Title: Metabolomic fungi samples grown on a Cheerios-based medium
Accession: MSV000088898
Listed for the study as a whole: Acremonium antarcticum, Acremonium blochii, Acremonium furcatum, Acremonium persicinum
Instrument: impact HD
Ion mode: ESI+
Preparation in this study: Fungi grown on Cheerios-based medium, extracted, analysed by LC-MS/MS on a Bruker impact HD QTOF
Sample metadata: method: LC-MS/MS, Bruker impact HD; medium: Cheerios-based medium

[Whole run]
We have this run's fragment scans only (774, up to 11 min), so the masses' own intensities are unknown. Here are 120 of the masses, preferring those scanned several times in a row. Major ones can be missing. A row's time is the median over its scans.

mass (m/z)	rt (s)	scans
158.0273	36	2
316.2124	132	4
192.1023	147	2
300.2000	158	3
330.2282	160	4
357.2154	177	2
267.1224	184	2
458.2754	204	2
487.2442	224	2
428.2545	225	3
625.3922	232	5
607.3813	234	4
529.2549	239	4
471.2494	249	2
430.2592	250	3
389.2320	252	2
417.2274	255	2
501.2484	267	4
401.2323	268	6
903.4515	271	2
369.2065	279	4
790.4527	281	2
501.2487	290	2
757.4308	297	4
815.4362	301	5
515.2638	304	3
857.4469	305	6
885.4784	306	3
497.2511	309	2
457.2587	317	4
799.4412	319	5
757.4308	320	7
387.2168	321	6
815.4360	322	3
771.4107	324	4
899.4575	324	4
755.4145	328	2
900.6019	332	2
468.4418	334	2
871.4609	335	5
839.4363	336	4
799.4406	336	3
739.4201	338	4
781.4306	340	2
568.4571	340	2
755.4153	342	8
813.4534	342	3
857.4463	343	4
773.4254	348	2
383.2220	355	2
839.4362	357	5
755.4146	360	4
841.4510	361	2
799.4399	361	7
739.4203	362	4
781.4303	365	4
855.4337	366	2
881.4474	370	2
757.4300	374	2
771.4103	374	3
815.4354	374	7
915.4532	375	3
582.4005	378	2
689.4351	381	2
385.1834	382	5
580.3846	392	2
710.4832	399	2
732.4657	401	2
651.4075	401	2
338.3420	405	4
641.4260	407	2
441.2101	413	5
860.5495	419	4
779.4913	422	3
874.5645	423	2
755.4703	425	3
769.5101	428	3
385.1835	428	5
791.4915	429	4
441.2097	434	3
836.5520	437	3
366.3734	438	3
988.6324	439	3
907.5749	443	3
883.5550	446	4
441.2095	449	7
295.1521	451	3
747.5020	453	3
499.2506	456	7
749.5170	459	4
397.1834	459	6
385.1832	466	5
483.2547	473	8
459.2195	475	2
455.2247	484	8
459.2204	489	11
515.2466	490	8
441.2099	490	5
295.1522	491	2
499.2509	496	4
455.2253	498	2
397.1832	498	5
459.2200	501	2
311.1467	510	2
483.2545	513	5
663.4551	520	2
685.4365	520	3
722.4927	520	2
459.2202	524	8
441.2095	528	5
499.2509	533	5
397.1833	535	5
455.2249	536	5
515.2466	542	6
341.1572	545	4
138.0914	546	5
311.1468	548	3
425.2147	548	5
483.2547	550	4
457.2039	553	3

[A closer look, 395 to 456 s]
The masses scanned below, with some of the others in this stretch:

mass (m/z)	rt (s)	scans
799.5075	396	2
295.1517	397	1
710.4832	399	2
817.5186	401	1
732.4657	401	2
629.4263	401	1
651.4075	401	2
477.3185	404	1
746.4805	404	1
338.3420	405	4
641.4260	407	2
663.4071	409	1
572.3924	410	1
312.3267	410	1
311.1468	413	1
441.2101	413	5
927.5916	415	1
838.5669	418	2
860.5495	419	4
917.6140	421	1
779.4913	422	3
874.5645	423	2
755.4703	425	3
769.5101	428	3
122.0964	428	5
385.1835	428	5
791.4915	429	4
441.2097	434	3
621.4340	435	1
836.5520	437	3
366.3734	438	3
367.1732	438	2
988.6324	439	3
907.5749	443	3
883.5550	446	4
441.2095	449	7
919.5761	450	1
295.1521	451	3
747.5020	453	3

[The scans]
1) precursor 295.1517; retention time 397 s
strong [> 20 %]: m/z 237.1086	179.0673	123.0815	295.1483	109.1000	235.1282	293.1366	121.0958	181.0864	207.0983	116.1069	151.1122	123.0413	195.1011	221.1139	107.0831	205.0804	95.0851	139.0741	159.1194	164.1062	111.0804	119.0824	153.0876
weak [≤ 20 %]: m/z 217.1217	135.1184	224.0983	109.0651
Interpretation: Low-mass fragments fit 151.1122 C10H15O+, 121.0958 C4H13N2O2+, 95.0851 C7H11+.

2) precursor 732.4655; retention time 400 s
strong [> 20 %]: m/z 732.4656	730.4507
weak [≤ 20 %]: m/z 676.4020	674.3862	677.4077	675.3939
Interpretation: Precursor loses C4H8 to 676.4020. Formula candidates: C41H66NO10+ 0.08; C39H67NNaO10+ 0.08.

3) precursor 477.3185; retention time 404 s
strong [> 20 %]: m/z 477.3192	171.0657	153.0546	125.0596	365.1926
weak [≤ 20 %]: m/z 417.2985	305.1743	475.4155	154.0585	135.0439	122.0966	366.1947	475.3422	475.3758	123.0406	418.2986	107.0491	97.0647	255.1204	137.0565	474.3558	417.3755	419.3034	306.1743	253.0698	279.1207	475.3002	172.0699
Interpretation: C26H46NaO6+; most likely C26H46O6 as [M+Na]+. No structure assigned. Confidence 0.88.
Ranked candidates for C26H46O6 [M+Na]+: CCCCC(CC)COC(=O)C1CCC(OC(C)=O)CC1C(=O)OCC(CC)CCCC (in silico): 6%; CCCCC(CC)COC(=O)C1CC(OC(C)=O)CC(C(=O)OCC(CC)CCCC)C1 (in silico): 4%; not listed: 90%
Fragment ions: 97.0647: C6H9O+; 107.0491: C7H7O+; 125.0596: C7H9O2+; 135.0439: C8H7O2+; 137.0565: C6H10NaO2+; 153.0546: C8H9O3+; 171.0657: C8H11O4+; 279.1207: C13H20NaO5+; 365.1926: C18H30NaO6+; 477.3192: precursor

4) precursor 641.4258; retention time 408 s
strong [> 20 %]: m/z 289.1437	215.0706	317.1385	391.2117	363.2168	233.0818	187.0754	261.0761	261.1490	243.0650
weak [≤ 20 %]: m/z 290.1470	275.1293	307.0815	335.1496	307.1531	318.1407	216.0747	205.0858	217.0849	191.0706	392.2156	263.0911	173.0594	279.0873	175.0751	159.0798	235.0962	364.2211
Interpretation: Ion formula probably C35H61O10+. This ion alone may not settle the call. Confidence 0.65.
Fragment ions: 159.0798: C11H11O+; 173.0594: C11H9O2+; 175.0751: C11H11O2+; 187.0754: C12H11O2+; 191.0706: C11H11O3+; 205.0858: C12H13O3+; 215.0706: C13H11O3+; 217.0849: C13H13O3+; 233.0818: C13H13O4+; 235.0962: C13H15O4+; 243.0650: C14H11O4+; 261.0761: C14H13O5+; 261.1490: C16H21O3+; 263.0911: C14H15O5+; 275.1293: C16H19O4+; 279.0873: C14H15O6+; 289.1437: C17H21O4+; 307.0815: C15H15O7+; 307.1531: C17H23O5+; 317.1385: C18H21O5+; 335.1496: C18H23O6+; 363.2168: C21H31O5+

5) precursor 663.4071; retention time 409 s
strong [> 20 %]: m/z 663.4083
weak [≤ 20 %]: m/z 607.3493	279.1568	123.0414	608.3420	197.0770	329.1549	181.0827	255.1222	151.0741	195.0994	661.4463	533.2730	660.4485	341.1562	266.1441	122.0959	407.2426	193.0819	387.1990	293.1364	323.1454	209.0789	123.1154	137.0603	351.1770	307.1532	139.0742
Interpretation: C35H60NaO10+; most likely C35H60O10 as [M+Na]+. No structure assigned. This scan alone may not settle the call. Confidence 0.72.
Fragment ions: 137.0603: C8H9O2+; 139.0742: C8H11O2+; 151.0741: C9H11O2+; 181.0827: C8H14NaO3+; 193.0819: C9H14NaO3+; 195.0994: C9H16NaO3+; 197.0770: C8H14NaO4+; 255.1222: C13H19O5+; 533.2730: C27H42NaO9+; 663.4083: precursor

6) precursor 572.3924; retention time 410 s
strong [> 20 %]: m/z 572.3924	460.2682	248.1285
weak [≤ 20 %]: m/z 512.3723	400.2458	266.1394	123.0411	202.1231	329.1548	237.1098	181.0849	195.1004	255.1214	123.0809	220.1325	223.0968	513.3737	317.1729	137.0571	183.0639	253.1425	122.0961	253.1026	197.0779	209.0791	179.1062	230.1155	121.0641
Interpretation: Precursor loses C2H4O2 to 512.3723. Low-mass fragments fit 123.0809 C8H11O+, 122.0961 C8H12N+.

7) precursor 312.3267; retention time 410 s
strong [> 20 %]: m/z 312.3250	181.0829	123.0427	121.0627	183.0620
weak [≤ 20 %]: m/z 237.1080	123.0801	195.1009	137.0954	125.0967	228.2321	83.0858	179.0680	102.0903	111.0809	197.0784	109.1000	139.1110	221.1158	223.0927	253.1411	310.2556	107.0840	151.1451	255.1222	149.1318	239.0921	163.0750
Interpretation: Ion formula probably C20H42NO+. This spectrum alone may not be enough to confirm it.

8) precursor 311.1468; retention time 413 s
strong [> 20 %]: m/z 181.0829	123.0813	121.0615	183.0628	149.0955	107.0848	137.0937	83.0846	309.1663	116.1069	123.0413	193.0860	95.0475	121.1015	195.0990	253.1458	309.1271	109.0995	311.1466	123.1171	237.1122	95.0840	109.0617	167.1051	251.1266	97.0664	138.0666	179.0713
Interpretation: C14H24NaO6+; most likely C14H24O6 as [M+Na]+. No structure assigned. This scan alone may not settle the call. Confidence 0.80.
Fragment ions: 83.0846: C6H11+; 95.0475: C4H8NaO+; 107.0848: C8H11+; 109.0617: C5H10NaO+; 121.0615: C6H10NaO+; 121.1015: C9H13+; 123.0813: C8H11O+; 123.1171: C9H15+; 137.0937: C7H14NaO+; 149.0955: C10H13O+; 181.0829: C8H14NaO3+; 183.0628: C7H12NaO4+; 193.0860: C11H13O3+; 195.0990: C9H16NaO3+; 237.1122: C13H17O4+; 311.1466: precursor

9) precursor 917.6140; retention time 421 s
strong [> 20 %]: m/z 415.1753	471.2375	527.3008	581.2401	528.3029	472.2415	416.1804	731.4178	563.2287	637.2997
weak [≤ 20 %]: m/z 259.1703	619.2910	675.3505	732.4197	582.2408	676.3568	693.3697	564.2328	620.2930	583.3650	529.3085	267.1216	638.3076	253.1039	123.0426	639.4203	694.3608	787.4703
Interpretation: Tentatively CC(C)(C)c1cc(CCC(=O)OCC(CO)(COC(=O)CCc2cc(C(C)(C)C)c(O)c(C(C)(C)C)c2)COC(=O)CCc2cc(C(C)(C)C)c(O)c(C(C)(C)C)c2)cc(C(C)(C)C)c1O (C56H84O10, [M+H]+). This scan alone may not settle the call. Confidence 0.60.
Ranked candidates for C56H84O10 [M+H]+: CC(C)(C)c1cc(CCC(=O)OCC(CO)(COC(=O)CCc2cc(C(C)(C)C)c(O)c(C(C)(C)C)c2)COC(=O)CCc2cc(C(C)(C)C)c(O)c(C(C)(C)C)c2)cc(C(C)(C)C)c1O: 60%; not listed: 40%
Fragment ions: 259.1703: C17H23O2+; 267.1216: C14H19O5+; 415.1753: C23H27O7+; 471.2375: C27H35O7+; 527.3008: C31H43O7+; 563.2287: C32H35O9+; 581.2401: C32H37O10+; 583.3650: C35H51O7+; 619.2910: C36H43O9+; 637.2997: C36H45O10+; 639.4203: C39H59O7+; 675.3505: C40H51O9+; 731.4178: C44H59O9+; 787.4703: C48H67O9+

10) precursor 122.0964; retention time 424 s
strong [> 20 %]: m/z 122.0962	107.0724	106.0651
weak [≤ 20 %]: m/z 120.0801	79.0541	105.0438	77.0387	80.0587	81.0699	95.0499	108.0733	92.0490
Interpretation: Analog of 3,5-Dimethylpyridine (Cc1cncc(C)c1); mass difference +14.0157, +CH2. Ion C8H12N+, neutral C8H11N. Probably one more CH2 (methylated form or homolog); the site is not known. The scaffold is a hypothesis.
Fragment ions: 77.0387: C6H5+; 79.0541: C6H7+; 81.0699: C6H9+; 92.0490: C6H6N+; 106.0651: C7H8N+; 122.0962: precursor

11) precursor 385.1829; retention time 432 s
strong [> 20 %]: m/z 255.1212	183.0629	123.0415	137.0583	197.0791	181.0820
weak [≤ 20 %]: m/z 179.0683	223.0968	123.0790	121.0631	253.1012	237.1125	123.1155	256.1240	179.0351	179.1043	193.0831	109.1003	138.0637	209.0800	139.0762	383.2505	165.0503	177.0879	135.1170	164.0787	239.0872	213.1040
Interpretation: Ion formula probably C19H29O8+. This ion alone may not settle the call. Confidence 0.54.
Fragment ions: 109.1003: C8H13+; 123.0790: C8H11O+; 123.1155: C9H15+; 135.1170: C10H15+; 137.0583: C8H9O2+; 139.0762: C8H11O2+; 197.0791: C10H13O4+; 209.0800: C11H13O4+; 223.0968: C12H15O4+; 237.1125: C13H17O4+; 255.1212: C13H19O5+

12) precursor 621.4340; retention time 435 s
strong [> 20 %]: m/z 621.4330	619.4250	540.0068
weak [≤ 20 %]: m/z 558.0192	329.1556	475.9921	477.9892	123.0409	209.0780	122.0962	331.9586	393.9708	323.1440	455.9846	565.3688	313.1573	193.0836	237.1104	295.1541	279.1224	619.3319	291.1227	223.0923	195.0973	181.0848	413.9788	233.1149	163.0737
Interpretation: Precursor loses C4H8 to 565.3688. Low-mass fragments fit 122.0962 C8H12N+.

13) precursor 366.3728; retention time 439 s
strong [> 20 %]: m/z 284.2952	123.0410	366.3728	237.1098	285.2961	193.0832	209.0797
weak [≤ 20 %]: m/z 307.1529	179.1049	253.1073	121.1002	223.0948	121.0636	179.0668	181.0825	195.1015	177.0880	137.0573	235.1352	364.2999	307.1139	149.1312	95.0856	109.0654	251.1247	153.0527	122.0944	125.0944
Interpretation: Ion formula probably C24H48NO+. Some main peaks are unassigned, so the spectrum may be mixed.

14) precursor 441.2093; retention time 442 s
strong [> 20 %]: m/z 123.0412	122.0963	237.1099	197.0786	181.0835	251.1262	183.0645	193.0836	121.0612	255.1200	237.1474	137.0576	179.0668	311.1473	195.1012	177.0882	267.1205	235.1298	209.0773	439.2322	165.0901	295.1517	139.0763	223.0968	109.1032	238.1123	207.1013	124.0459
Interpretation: C20H34NaO9+; most likely C20H34O9 as [M+Na]+. No structure assigned. This scan alone may not settle the call. Confidence 0.72.
Fragment ions: 121.0612: C6H10NaO+; 137.0576: C6H10NaO2+; 139.0763: C8H11O2+; 165.0901: C10H13O2+; 177.0882: C9H14NaO2+; 179.0668: C8H12NaO3+; 181.0835: C8H14NaO3+; 183.0645: C9H11O4+; 193.0836: C9H14NaO3+; 195.1012: C11H15O3+; 197.0786: C8H14NaO4+; 207.1013: C12H15O3+; 209.0773: C9H14NaO4+; 223.0968: C12H15O4+; 235.1298: C12H20NaO3+; 295.1517: C14H24NaO5+

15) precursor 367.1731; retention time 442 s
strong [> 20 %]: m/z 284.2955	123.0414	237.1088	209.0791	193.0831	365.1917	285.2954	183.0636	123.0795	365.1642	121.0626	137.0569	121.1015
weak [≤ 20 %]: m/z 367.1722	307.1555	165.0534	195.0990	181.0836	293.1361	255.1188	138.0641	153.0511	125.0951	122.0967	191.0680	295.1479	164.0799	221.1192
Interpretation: Ion formula probably C19H27O7+. This scan alone may not settle the call. Some main peaks are unassigned, so the spectrum may be mixed.

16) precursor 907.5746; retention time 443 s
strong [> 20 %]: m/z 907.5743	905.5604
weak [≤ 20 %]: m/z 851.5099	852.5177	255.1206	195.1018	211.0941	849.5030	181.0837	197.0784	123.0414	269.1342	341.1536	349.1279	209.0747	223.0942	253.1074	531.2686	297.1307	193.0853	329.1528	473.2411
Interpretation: Ion formula probably C48H84NaO14+. This scan alone may not settle the call.

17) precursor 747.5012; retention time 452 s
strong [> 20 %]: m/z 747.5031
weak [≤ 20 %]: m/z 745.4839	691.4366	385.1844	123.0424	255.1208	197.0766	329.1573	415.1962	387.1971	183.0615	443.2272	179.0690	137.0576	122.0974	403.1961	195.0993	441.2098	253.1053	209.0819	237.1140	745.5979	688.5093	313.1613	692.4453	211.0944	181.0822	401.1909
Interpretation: Precursor loses C4H8 to 691.4366. Low-mass fragments fit 122.0974 C8H12N+.

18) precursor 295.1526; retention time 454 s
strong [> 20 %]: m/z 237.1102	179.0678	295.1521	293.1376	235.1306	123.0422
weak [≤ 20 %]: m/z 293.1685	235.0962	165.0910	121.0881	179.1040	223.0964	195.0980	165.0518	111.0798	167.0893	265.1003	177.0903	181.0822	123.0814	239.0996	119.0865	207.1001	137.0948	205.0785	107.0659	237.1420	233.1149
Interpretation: Precursor loses C2H4O2 to 235.1306. Low-mass fragments fit 123.0814 C8H11O+, 119.0865 C9H11+.

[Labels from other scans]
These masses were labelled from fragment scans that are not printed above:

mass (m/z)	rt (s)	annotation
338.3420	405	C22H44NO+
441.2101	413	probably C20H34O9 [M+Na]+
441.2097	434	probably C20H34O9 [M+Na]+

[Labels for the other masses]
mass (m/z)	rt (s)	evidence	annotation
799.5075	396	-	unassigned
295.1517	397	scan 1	unassigned
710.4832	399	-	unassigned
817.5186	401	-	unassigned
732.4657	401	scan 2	unassigned
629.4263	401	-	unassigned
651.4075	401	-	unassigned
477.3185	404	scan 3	probably C26H46O6 [M+Na]+
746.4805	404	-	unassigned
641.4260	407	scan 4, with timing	probably [M+H]+ of the molecule that gives 663.4071 (C35H60O10)
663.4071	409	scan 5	probably C35H60O10 [M+Na]+
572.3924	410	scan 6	unassigned
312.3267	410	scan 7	tentatively C20H42NO+
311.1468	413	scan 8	probably C14H24O6 [M+Na]+
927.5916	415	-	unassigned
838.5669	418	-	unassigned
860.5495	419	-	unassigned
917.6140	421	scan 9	tentatively CC(C)(C)c1cc(CCC(=O)OCC(CO)(COC(=O)CCc2cc(C(C)(C)C)c(O)c(C(C)(C)C)c2)COC(=O)CCc2cc(C(C)(C)C)c(O)c(C(C)(C)C)c2)cc(C(C)(C)C)c1O, C56H84O10 [M+H]+, usually a lab contaminant
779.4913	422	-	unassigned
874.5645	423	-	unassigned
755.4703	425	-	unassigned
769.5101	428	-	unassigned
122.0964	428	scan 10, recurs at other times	C8H12N+ (perhaps background, or a peak's tail)
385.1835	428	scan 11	tentatively C19H29O8+
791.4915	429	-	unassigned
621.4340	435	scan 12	unassigned
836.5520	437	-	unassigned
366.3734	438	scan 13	tentatively C24H48NO+ (the spectrum may be mixed)
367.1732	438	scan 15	tentatively C19H27O7+ (the spectrum may be mixed)
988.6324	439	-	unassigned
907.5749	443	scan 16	tentatively C48H84NaO14+
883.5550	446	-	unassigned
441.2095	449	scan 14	probably C20H34O9 [M+Na]+
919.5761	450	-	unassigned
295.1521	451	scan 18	unassigned
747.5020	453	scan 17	unassigned

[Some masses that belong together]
- At 409 s, 2 masses probably come from one molecule, C35H60O10: 663.4071 [M+Na]+ and 641.4260 [M+H]+.